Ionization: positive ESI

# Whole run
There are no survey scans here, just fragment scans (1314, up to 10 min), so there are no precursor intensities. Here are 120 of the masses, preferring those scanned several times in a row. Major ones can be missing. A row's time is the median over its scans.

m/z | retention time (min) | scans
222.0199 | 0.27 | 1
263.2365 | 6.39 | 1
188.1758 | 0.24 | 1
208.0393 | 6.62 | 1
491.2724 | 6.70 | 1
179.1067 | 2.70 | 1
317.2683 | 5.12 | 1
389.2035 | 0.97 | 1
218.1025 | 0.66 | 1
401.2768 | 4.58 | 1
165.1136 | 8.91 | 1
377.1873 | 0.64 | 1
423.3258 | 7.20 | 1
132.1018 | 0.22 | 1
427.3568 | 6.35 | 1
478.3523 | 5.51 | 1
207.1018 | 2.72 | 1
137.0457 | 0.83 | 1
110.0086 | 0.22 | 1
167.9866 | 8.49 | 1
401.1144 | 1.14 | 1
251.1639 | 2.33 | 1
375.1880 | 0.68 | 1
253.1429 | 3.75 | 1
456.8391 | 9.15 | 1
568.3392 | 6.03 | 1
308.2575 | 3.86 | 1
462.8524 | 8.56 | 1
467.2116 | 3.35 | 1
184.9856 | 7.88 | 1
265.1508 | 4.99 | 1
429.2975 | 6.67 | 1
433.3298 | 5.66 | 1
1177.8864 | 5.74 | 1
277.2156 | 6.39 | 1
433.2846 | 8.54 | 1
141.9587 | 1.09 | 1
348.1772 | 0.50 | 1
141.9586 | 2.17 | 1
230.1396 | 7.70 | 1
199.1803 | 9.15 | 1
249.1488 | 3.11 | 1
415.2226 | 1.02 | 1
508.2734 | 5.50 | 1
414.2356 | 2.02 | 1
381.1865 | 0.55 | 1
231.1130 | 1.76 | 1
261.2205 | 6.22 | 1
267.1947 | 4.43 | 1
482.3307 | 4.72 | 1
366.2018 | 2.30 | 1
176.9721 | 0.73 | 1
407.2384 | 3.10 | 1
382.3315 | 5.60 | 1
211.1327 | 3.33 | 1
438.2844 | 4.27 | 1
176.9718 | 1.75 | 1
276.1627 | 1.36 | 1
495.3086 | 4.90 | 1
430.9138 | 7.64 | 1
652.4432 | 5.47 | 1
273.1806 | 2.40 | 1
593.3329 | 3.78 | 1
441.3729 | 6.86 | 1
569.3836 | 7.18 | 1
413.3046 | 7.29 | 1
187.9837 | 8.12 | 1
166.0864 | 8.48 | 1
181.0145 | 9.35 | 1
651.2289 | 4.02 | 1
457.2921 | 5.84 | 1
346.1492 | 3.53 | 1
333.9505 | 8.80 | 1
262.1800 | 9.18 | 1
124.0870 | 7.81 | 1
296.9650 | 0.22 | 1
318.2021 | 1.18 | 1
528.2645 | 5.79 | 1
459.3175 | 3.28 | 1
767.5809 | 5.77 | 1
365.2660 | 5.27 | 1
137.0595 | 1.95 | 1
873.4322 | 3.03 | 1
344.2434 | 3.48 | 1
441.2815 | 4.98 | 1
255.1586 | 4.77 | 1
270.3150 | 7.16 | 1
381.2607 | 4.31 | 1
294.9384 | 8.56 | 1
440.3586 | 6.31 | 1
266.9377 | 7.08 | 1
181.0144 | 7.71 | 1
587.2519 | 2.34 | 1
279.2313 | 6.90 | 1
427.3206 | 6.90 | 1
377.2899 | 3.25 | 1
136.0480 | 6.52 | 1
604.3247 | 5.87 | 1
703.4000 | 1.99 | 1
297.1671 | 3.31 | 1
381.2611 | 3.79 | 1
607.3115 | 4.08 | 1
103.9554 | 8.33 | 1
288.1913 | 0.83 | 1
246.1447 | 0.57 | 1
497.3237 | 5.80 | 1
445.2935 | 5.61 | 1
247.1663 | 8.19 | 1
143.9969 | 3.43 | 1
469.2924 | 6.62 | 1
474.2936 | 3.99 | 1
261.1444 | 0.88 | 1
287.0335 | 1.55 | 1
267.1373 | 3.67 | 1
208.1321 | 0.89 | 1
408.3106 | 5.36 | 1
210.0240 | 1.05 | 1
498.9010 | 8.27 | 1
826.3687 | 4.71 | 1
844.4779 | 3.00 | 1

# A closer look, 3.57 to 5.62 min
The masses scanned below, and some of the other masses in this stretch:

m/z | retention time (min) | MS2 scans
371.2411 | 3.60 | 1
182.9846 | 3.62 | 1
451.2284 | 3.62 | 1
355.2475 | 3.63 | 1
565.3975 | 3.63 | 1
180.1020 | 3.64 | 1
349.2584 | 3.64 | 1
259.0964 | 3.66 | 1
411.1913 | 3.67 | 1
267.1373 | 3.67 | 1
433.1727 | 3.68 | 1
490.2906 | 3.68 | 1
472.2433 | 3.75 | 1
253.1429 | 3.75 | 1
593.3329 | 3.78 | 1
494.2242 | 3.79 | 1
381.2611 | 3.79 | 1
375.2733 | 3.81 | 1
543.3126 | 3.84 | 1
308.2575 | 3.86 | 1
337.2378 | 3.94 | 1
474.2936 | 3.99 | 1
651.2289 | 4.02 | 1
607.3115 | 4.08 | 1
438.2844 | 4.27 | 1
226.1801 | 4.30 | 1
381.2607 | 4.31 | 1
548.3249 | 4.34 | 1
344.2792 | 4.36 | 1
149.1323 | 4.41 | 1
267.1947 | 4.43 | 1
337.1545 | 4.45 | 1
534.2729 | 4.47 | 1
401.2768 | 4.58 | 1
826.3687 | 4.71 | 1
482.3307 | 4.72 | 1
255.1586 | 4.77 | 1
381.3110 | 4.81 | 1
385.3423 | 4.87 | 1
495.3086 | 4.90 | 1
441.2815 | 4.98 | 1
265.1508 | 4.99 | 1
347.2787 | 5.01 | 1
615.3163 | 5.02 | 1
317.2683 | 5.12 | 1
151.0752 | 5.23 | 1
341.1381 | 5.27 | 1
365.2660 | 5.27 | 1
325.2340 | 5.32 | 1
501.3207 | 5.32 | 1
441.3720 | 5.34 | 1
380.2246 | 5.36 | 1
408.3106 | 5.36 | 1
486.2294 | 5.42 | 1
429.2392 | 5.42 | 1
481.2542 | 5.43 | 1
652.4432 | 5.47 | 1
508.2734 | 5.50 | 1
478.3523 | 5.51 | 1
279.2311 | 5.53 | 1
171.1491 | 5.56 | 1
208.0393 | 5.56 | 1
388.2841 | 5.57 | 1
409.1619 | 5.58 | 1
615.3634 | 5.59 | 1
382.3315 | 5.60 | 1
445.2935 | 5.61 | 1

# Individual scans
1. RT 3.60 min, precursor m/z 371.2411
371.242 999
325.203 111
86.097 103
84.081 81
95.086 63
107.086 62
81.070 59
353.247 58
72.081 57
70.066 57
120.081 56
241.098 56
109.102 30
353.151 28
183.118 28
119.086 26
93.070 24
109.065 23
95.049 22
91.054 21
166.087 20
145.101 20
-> Small ions: 166.087 C9H12NO2+, 145.101 C11H13+, 120.081 C8H10N+, 119.086 C9H11+, 109.102 C8H13+, 109.065 C7H9O+, 107.086 C8H11+, 95.086 C7H11+, 93.070 C7H9+, 91.054 C7H7+, 86.097 C5H12N+, 84.081 C5H10N+, 81.070 C6H9+, 72.081 C4H10N+, 70.066 C4H8N+. Commonly read as 120.081 (phenylalanine immonium), 91.054 (benzyl or tropylium), 86.097 (leucine or isoleucine immonium), though other structures fit. No formula scored well. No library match.

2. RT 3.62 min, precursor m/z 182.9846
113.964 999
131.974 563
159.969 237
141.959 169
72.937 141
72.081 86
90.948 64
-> Likely inorganic or metal-containing ion.

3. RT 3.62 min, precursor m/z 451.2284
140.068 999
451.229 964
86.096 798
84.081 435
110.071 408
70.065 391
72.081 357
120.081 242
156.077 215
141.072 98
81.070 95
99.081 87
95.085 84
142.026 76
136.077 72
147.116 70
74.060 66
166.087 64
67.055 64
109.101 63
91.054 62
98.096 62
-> Small ions: 156.077 C6H10N3O2+, 147.116 C11H15+, 136.077 C8H10NO+, 120.081 C8H10N+, 110.071 C5H8N3+, 109.101 C8H13+, 99.081 C6H11O+, 98.096 C6H12N+, 95.085 C7H11+, 91.054 C7H7+, 86.096 C5H12N+, 84.081 C5H10N+, 81.070 C6H9+, 74.060 C3H8NO+, 72.081 C4H10N+, 70.065 C4H8N+, 67.055 C5H7+. Commonly read as 120.081 (phenylalanine immonium), 110.071 (histidine immonium), 84.081 (lysine or pipecolate immonium), though other structures fit. No formula scored well. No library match.

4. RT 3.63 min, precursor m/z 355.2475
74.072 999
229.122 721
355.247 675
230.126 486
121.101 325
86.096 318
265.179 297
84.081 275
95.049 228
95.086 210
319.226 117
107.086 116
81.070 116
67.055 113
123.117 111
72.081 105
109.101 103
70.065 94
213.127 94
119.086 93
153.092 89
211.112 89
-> Neutral losses: 2 H2O to 319.226. Small ions: 153.092 C9H13O2+, 123.117 C9H15+, 121.101 C9H13+, 119.086 C9H11+, 109.101 C8H13+, 107.086 C8H11+, 95.086 C7H11+, 86.096 C5H12N+, 84.081 C5H10N+, 81.070 C6H9+, 74.072 C2H8N3+, 72.081 C4H10N+, 70.065 C4H8N+, 67.055 C5H7+. Commonly read as 86.096 (leucine or isoleucine immonium), 84.081 (lysine or pipecolate immonium), though other structures fit. No formula scored well. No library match.

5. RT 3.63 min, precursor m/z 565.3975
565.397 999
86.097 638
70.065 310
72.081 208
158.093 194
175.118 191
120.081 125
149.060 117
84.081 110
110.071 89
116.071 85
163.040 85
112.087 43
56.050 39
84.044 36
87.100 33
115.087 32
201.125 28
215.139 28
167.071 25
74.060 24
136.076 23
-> [M+H]+ of C30H52N4O6; a weak lead is Arg-CA, CC(CCC(=O)NC(CCCNC(=N)N)C(=O)O)C1CCC2C3C(O)CC4CC(O)CCC4(C)C3CC(O)C12C or something close to it. Class: Steroids and steroid derivatives.
Peak formulas, by exact mass: m/z 565.397 C30H53N4O6+ (precursor) | m/z 215.139 C10H19N2O3+ | m/z 175.118 C6H15N4O2+ | m/z 163.040 C9H7O3+ | m/z 158.093 C6H12N3O2+ | m/z 149.060 C9H9O2+ | m/z 120.081 C8H10N+ | m/z 116.071 C5H10NO2+ | m/z 115.087 C5H11N2O+ | m/z 112.087 C5H10N3+ | m/z 110.071 C5H8N3+ | m/z 86.097 C5H12N+ | m/z 84.081 C5H10N+ | m/z 84.044 C4H6NO+ | m/z 72.081 C4H10N+ | m/z 70.065 C4H8N+ | m/z 56.050 C3H6N+

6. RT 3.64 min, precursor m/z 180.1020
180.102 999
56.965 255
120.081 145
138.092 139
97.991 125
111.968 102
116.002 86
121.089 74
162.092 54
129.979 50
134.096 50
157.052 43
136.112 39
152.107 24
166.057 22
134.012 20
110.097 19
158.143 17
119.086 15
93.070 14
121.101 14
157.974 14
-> Ion formula C10H14NO2+; adduct and structure open.

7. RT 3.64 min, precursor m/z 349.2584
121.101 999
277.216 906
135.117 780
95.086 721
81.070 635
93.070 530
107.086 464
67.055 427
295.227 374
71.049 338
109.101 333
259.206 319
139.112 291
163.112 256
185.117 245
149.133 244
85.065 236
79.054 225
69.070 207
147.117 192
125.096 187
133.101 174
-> Neutral losses: 3 H2O to 295.227. Small ions: 149.133 C11H17+, 147.117 C11H15+, 135.117 C10H15+, 133.101 C10H13+, 125.096 C8H13O+, 121.101 C9H13+, 109.101 C8H13+, 107.086 C8H11+, 95.086 C7H11+, 93.070 C7H9+, 85.065 C5H9O+, 81.070 C6H9+, 79.054 C6H7+, 71.049 C4H7O+, 69.070 C5H9+, 67.055 C5H7+. No formula scored well. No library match.

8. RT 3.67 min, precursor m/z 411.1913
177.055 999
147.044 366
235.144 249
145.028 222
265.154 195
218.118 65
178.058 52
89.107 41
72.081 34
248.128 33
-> Likely COc1cc(C=CC(=O)NCCCCNC(=O)C=Cc2ccc(O)cc2)ccc1O (C23H26N2O5, [M+H]+). Class: Cinnamic acids and derivatives.
Chance of each structure for C23H26N2O5 [M+H]+: 72% COc1cc(C=CC(=O)NCCCCNC(=O)C=Cc2ccc(O)cc2)ccc1O | 4% Coumaroyl feruloylputrescine, COc1cc(C=CC(=O)N(CCCCN)C(=O)C=Cc2ccc(O)cc2)ccc1O | 24% other
Peak formulas, by exact mass: m/z 265.154 C14H21N2O3+ | m/z 235.144 C13H19N2O2+ | m/z 218.118 C13H16NO2+ | m/z 177.055 C10H9O3+ feruloyl acylium | m/z 147.044 C9H7O2+ coumaroyl acylium | m/z 145.028 C9H5O2+ | m/z 89.107 C4H13N2+

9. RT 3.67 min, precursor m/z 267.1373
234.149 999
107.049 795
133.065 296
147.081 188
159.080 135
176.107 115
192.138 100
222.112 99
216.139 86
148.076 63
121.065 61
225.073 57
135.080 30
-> Tentative composition C18H19O2+.
Peak formulas, by exact mass: m/z 159.080 C11H11O+ | m/z 147.081 C10H11O+ | m/z 133.065 C9H9O+ | m/z 121.065 C8H9O+ | m/z 107.049 C7H7O+

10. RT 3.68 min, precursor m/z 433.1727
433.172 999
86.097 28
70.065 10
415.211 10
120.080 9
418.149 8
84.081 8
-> Comes out with scan 8, and together they fit one molecule, C23H26N2O5, as [M+H]+ there and [M+Na]+ here. [M+Na]+ of C23H26N2O5; best candidate, uncertain: COc1cc(C=CC(=O)NCCCCNC(=O)C=Cc2ccc(O)cc2)ccc1O. Class: Cinnamic acids and derivatives. This ion alone may not settle the call.
Peak formulas, by exact mass: m/z 433.172 C23H26N2NaO5+ (precursor) | m/z 418.149 C22H23N2NaO5+• | m/z 120.080 C8H10N+ | m/z 86.097 C5H12N+ | m/z 84.081 C5H10N+ | m/z 70.065 C4H8N+

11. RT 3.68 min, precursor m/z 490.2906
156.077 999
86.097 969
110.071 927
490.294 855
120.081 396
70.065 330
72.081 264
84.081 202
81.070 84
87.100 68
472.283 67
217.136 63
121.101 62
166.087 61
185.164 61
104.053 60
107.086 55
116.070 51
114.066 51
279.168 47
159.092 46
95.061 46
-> Tentative composition C26H40N3O6+. This spectrum alone may not be enough to confirm it.
Peak formulas, by exact mass: m/z 490.294 C26H40N3O6+ (precursor) | m/z 185.164 C10H21N2O+ | m/z 166.087 C9H12NO2+ | m/z 159.092 C10H11N2+ | m/z 156.077 C6H10N3O2+ | m/z 121.101 C9H13+ | m/z 120.081 C8H10N+ | m/z 116.070 C5H10NO2+ | m/z 114.066 C4H8N3O+ | m/z 110.071 C5H8N3+ | m/z 107.086 C8H11+ | m/z 95.061 C5H7N2+ | m/z 86.097 C5H12N+ | m/z 84.081 C5H10N+ | m/z 81.070 C6H9+ | m/z 72.081 C4H10N+ | m/z 70.065 C4H8N+

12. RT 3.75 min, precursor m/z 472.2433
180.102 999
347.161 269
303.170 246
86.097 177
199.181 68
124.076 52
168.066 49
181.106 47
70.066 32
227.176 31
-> Tentative composition C25H34N3O6+. This ion alone may not settle the call.
Peak formulas, by exact mass: m/z 347.161 C18H23N2O5+ | m/z 303.170 C17H23N2O3+ | m/z 199.181 C11H23N2O+ | m/z 180.102 C10H14NO2+ | m/z 168.066 C8H10NO3+ | m/z 124.076 C7H10NO+ | m/z 86.097 C5H12N+

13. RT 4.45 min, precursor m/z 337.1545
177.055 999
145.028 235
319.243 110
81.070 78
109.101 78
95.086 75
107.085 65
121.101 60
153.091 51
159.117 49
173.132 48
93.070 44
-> [M+H]+ of C20H20N2O3; best candidate, uncertain: COc1cc(C=CC(=O)NCCc2c[nH]c3ccccc23)ccc1O.
Chance of each structure for C20H20N2O3 [M+H]+: 56% COc1cc(C=CC(=O)NCCc2c[nH]c3ccccc23)ccc1O | 44% other
Peak formulas, by exact mass: m/z 177.055 C10H9O3+ | m/z 173.132 C13H17+ | m/z 159.117 C12H15+ | m/z 153.091 C9H13O2+ | m/z 145.028 C9H5O2+ | m/z 121.101 C9H13+ | m/z 109.101 C8H13+ | m/z 107.085 C8H11+ | m/z 95.086 C7H11+ | m/z 93.070 C7H9+ | m/z 81.070 C6H9+

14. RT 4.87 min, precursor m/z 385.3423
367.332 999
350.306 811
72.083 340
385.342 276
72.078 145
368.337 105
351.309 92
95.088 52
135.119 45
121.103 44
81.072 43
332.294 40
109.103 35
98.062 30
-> Tentative composition C22H45N2O3+. This ion alone may not settle the call.
Peak formulas, by exact mass: m/z 385.342 C22H45N2O3+ (precursor) | m/z 367.332 C22H43N2O2+ | m/z 350.306 C22H40NO2+ | m/z 332.294 C22H38NO+

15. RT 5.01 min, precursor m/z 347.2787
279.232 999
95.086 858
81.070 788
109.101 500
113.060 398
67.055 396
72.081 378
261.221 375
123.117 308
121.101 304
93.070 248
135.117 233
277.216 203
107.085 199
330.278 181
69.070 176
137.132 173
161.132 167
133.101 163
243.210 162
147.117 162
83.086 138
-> Small ions: 161.132 C12H17+, 147.117 C11H15+, 137.132 C10H17+, 135.117 C10H15+, 133.101 C10H13+, 123.117 C9H15+, 121.101 C9H13+, 109.101 C8H13+, 107.085 C8H11+, 95.086 C7H11+, 93.070 C7H9+, 83.086 C6H11+, 81.070 C6H9+, 72.081 C4H10N+, 69.070 C5H9+, 67.055 C5H7+. No formula scored well. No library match.

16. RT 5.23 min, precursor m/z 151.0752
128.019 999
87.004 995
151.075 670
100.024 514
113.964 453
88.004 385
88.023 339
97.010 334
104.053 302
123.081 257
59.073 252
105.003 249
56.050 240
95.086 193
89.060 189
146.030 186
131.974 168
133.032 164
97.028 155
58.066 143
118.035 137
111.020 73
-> Tentative composition C9H11O2+. This spectrum alone may not be enough to confirm it. Much of the strong signal is not assigned to this ion.

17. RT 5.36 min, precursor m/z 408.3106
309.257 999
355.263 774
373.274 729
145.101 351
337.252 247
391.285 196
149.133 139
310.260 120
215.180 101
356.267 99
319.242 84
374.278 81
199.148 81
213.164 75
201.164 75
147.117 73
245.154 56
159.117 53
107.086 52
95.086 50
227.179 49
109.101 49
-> [M+NH4]+ of C24H38O4. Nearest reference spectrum 12-Ketolithocholic acid, CC(CCC(=O)O)C1CCC2C3CCC4CC(O)CCC4(C)C3CC(=O)C12C; the fit is partial, so an isomer is as likely. Belongs to Lipids and lipid-like molecules / Steroids and steroid derivatives.
Peak formulas, by exact mass: m/z 391.285 C24H39O4+ | m/z 373.274 C24H37O3+ | m/z 355.263 C24H35O2+ | m/z 337.252 C24H33O+ | m/z 309.257 C23H33+ | m/z 215.180 C16H23+ | m/z 213.164 C16H21+ | m/z 201.164 C15H21+ | m/z 199.148 C15H19+ | m/z 159.117 C12H15+ | m/z 149.133 C11H17+ | m/z 147.117 C11H15+ | m/z 145.101 C11H13+ | m/z 109.101 C8H13+ | m/z 107.086 C8H11+ | m/z 95.086 C7H11+

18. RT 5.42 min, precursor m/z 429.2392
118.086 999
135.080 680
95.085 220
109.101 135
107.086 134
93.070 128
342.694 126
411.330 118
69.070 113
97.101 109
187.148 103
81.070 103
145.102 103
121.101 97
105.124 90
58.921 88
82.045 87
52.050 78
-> Appears at about the same time as scan 17, and the two masses fit one molecule, C24H38O4, as [M+NH4]+ there and [M+K]+ here. Going by this scan only: Small ions: 145.102 C11H13+, 121.101 C9H13+, 118.086 C5H12NO2+, 109.101 C8H13+, 107.086 C8H11+, 97.101 C7H13+, 95.085 C7H11+, 93.070 C7H9+, 81.070 C6H9+, 69.070 C5H9+. Formula candidates: C24H33N2O5+, score 0.14. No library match.

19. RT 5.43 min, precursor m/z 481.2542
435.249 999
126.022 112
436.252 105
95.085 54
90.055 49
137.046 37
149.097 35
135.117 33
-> Neutral losses: CH2O2 to 435.249. Small ions: 95.085 C7H11+. No formula scored well. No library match.

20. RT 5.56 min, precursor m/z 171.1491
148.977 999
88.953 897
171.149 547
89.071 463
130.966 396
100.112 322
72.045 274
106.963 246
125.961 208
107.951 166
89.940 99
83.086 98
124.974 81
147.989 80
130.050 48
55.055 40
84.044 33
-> Ion C9H19N2O+, likely [M+H]+ of C9H18N2O; structure open. Much of the strong signal is not assigned to this ion.

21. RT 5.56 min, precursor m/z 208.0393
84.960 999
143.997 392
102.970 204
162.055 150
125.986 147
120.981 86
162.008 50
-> Reads as calcium adduct ion (CaC7H10N3O2+).

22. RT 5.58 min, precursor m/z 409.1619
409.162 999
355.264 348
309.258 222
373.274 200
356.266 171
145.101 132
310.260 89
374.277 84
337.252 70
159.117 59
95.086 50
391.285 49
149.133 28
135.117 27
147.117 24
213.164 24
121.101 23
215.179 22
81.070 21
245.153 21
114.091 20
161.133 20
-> Ion formula C22H26NaO6+; adduct and structure open. This ion alone may not settle the call.

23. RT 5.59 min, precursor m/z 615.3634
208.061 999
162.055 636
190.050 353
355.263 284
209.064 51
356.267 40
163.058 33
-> Tentative composition C34H51N2O8+. Class: Steroids and steroid derivatives.
Peak formulas, by exact mass: m/z 355.263 C24H35O2+ | m/z 208.061 C10H10NO4+ | m/z 190.050 C10H8NO3+ | m/z 162.055 C9H8NO2+

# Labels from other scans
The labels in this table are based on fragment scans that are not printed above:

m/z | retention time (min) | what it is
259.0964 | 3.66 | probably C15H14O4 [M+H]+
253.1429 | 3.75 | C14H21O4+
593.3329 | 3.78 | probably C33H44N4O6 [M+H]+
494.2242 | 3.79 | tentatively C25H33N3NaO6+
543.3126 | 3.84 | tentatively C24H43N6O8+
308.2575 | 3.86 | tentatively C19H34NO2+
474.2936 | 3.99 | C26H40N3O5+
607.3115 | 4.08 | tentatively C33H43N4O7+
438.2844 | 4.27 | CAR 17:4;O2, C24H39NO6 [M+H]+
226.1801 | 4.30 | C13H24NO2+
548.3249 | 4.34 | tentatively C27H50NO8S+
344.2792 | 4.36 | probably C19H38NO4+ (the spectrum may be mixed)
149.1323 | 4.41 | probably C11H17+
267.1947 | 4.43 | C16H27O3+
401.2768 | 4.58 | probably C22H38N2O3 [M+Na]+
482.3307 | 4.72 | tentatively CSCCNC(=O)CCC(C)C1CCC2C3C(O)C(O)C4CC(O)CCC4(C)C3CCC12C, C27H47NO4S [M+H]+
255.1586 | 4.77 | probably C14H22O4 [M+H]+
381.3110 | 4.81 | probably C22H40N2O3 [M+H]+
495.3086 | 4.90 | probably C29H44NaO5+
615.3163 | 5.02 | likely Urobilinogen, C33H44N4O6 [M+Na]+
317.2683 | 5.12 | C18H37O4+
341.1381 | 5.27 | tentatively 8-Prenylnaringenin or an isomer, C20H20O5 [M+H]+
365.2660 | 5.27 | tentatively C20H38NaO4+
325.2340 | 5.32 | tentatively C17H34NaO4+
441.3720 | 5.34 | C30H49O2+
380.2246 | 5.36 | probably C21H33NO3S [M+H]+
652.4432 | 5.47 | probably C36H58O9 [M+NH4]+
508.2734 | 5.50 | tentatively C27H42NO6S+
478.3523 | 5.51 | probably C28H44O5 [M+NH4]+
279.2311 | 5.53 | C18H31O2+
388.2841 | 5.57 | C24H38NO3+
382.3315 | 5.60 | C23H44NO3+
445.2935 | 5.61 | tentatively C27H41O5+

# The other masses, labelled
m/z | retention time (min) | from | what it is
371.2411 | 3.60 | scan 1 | unknown
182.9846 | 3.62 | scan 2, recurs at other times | probably an inorganic or metal-containing ion (perhaps background, or a peak's tail)
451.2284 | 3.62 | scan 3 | unknown
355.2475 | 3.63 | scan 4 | unknown
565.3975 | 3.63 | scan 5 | tentatively Arg-CA or an isomer, C30H52N4O6 [M+H]+
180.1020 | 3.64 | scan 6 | probably C10H14NO2+
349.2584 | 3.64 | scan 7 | unknown
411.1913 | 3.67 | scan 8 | likely COc1cc(C=CC(=O)NCCCCNC(=O)C=Cc2ccc(O)cc2)ccc1O, C23H26N2O5 [M+H]+
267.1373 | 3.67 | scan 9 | tentatively C18H19O2+
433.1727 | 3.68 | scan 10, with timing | probably [M+Na]+ of the molecule that gives 411.1913 (C23H26N2O5)
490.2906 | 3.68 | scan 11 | tentatively C26H40N3O6+
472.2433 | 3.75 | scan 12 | tentatively C25H34N3O6+
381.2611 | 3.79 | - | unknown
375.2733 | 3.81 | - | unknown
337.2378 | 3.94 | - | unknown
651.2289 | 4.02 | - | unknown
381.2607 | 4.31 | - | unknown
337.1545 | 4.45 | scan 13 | tentatively COc1cc(C=CC(=O)NCCc2c[nH]c3ccccc23)ccc1O, C20H20N2O3 [M+H]+
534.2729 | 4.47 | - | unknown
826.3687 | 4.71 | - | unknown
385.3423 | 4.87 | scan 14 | tentatively C22H45N2O3+
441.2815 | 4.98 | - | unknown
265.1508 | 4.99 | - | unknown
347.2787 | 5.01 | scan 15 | unknown
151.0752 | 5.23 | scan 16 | tentatively C9H11O2+ (the spectrum may be mixed)
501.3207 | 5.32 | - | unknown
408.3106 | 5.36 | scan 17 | tentatively 12-Ketolithocholic acid or an isomer, C24H38O4 [M+NH4]+
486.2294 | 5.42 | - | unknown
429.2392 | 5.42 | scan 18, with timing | probably [M+K]+ of the molecule that gives 408.3106 (tentatively 12-Ketolithocholic acid or an isomer)
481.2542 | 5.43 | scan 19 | unknown
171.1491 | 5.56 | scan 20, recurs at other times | probably C9H18N2O [M+H]+ (the spectrum may be mixed) (perhaps background, or a peak's tail)
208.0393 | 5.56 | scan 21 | probably a calcium adduct ion
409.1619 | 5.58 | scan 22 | probably C22H26NaO6+
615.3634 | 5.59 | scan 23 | tentatively C34H51N2O8+

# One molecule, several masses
- At 3.67 min, 2 masses probably come from one molecule, likely COc1cc(C=CC(=O)NCCCCNC(=O)C=Cc2ccc(O)cc2)ccc1O (C23H26N2O5): 411.1913 [M+H]+ and 433.1727 [M+Na]+.
- At 5.36 min, 2 masses probably come from one molecule, tentatively 12-Ketolithocholic acid or an isomer (C24H38O4): 408.3106 [M+NH4]+ and 429.2392 [M+K]+.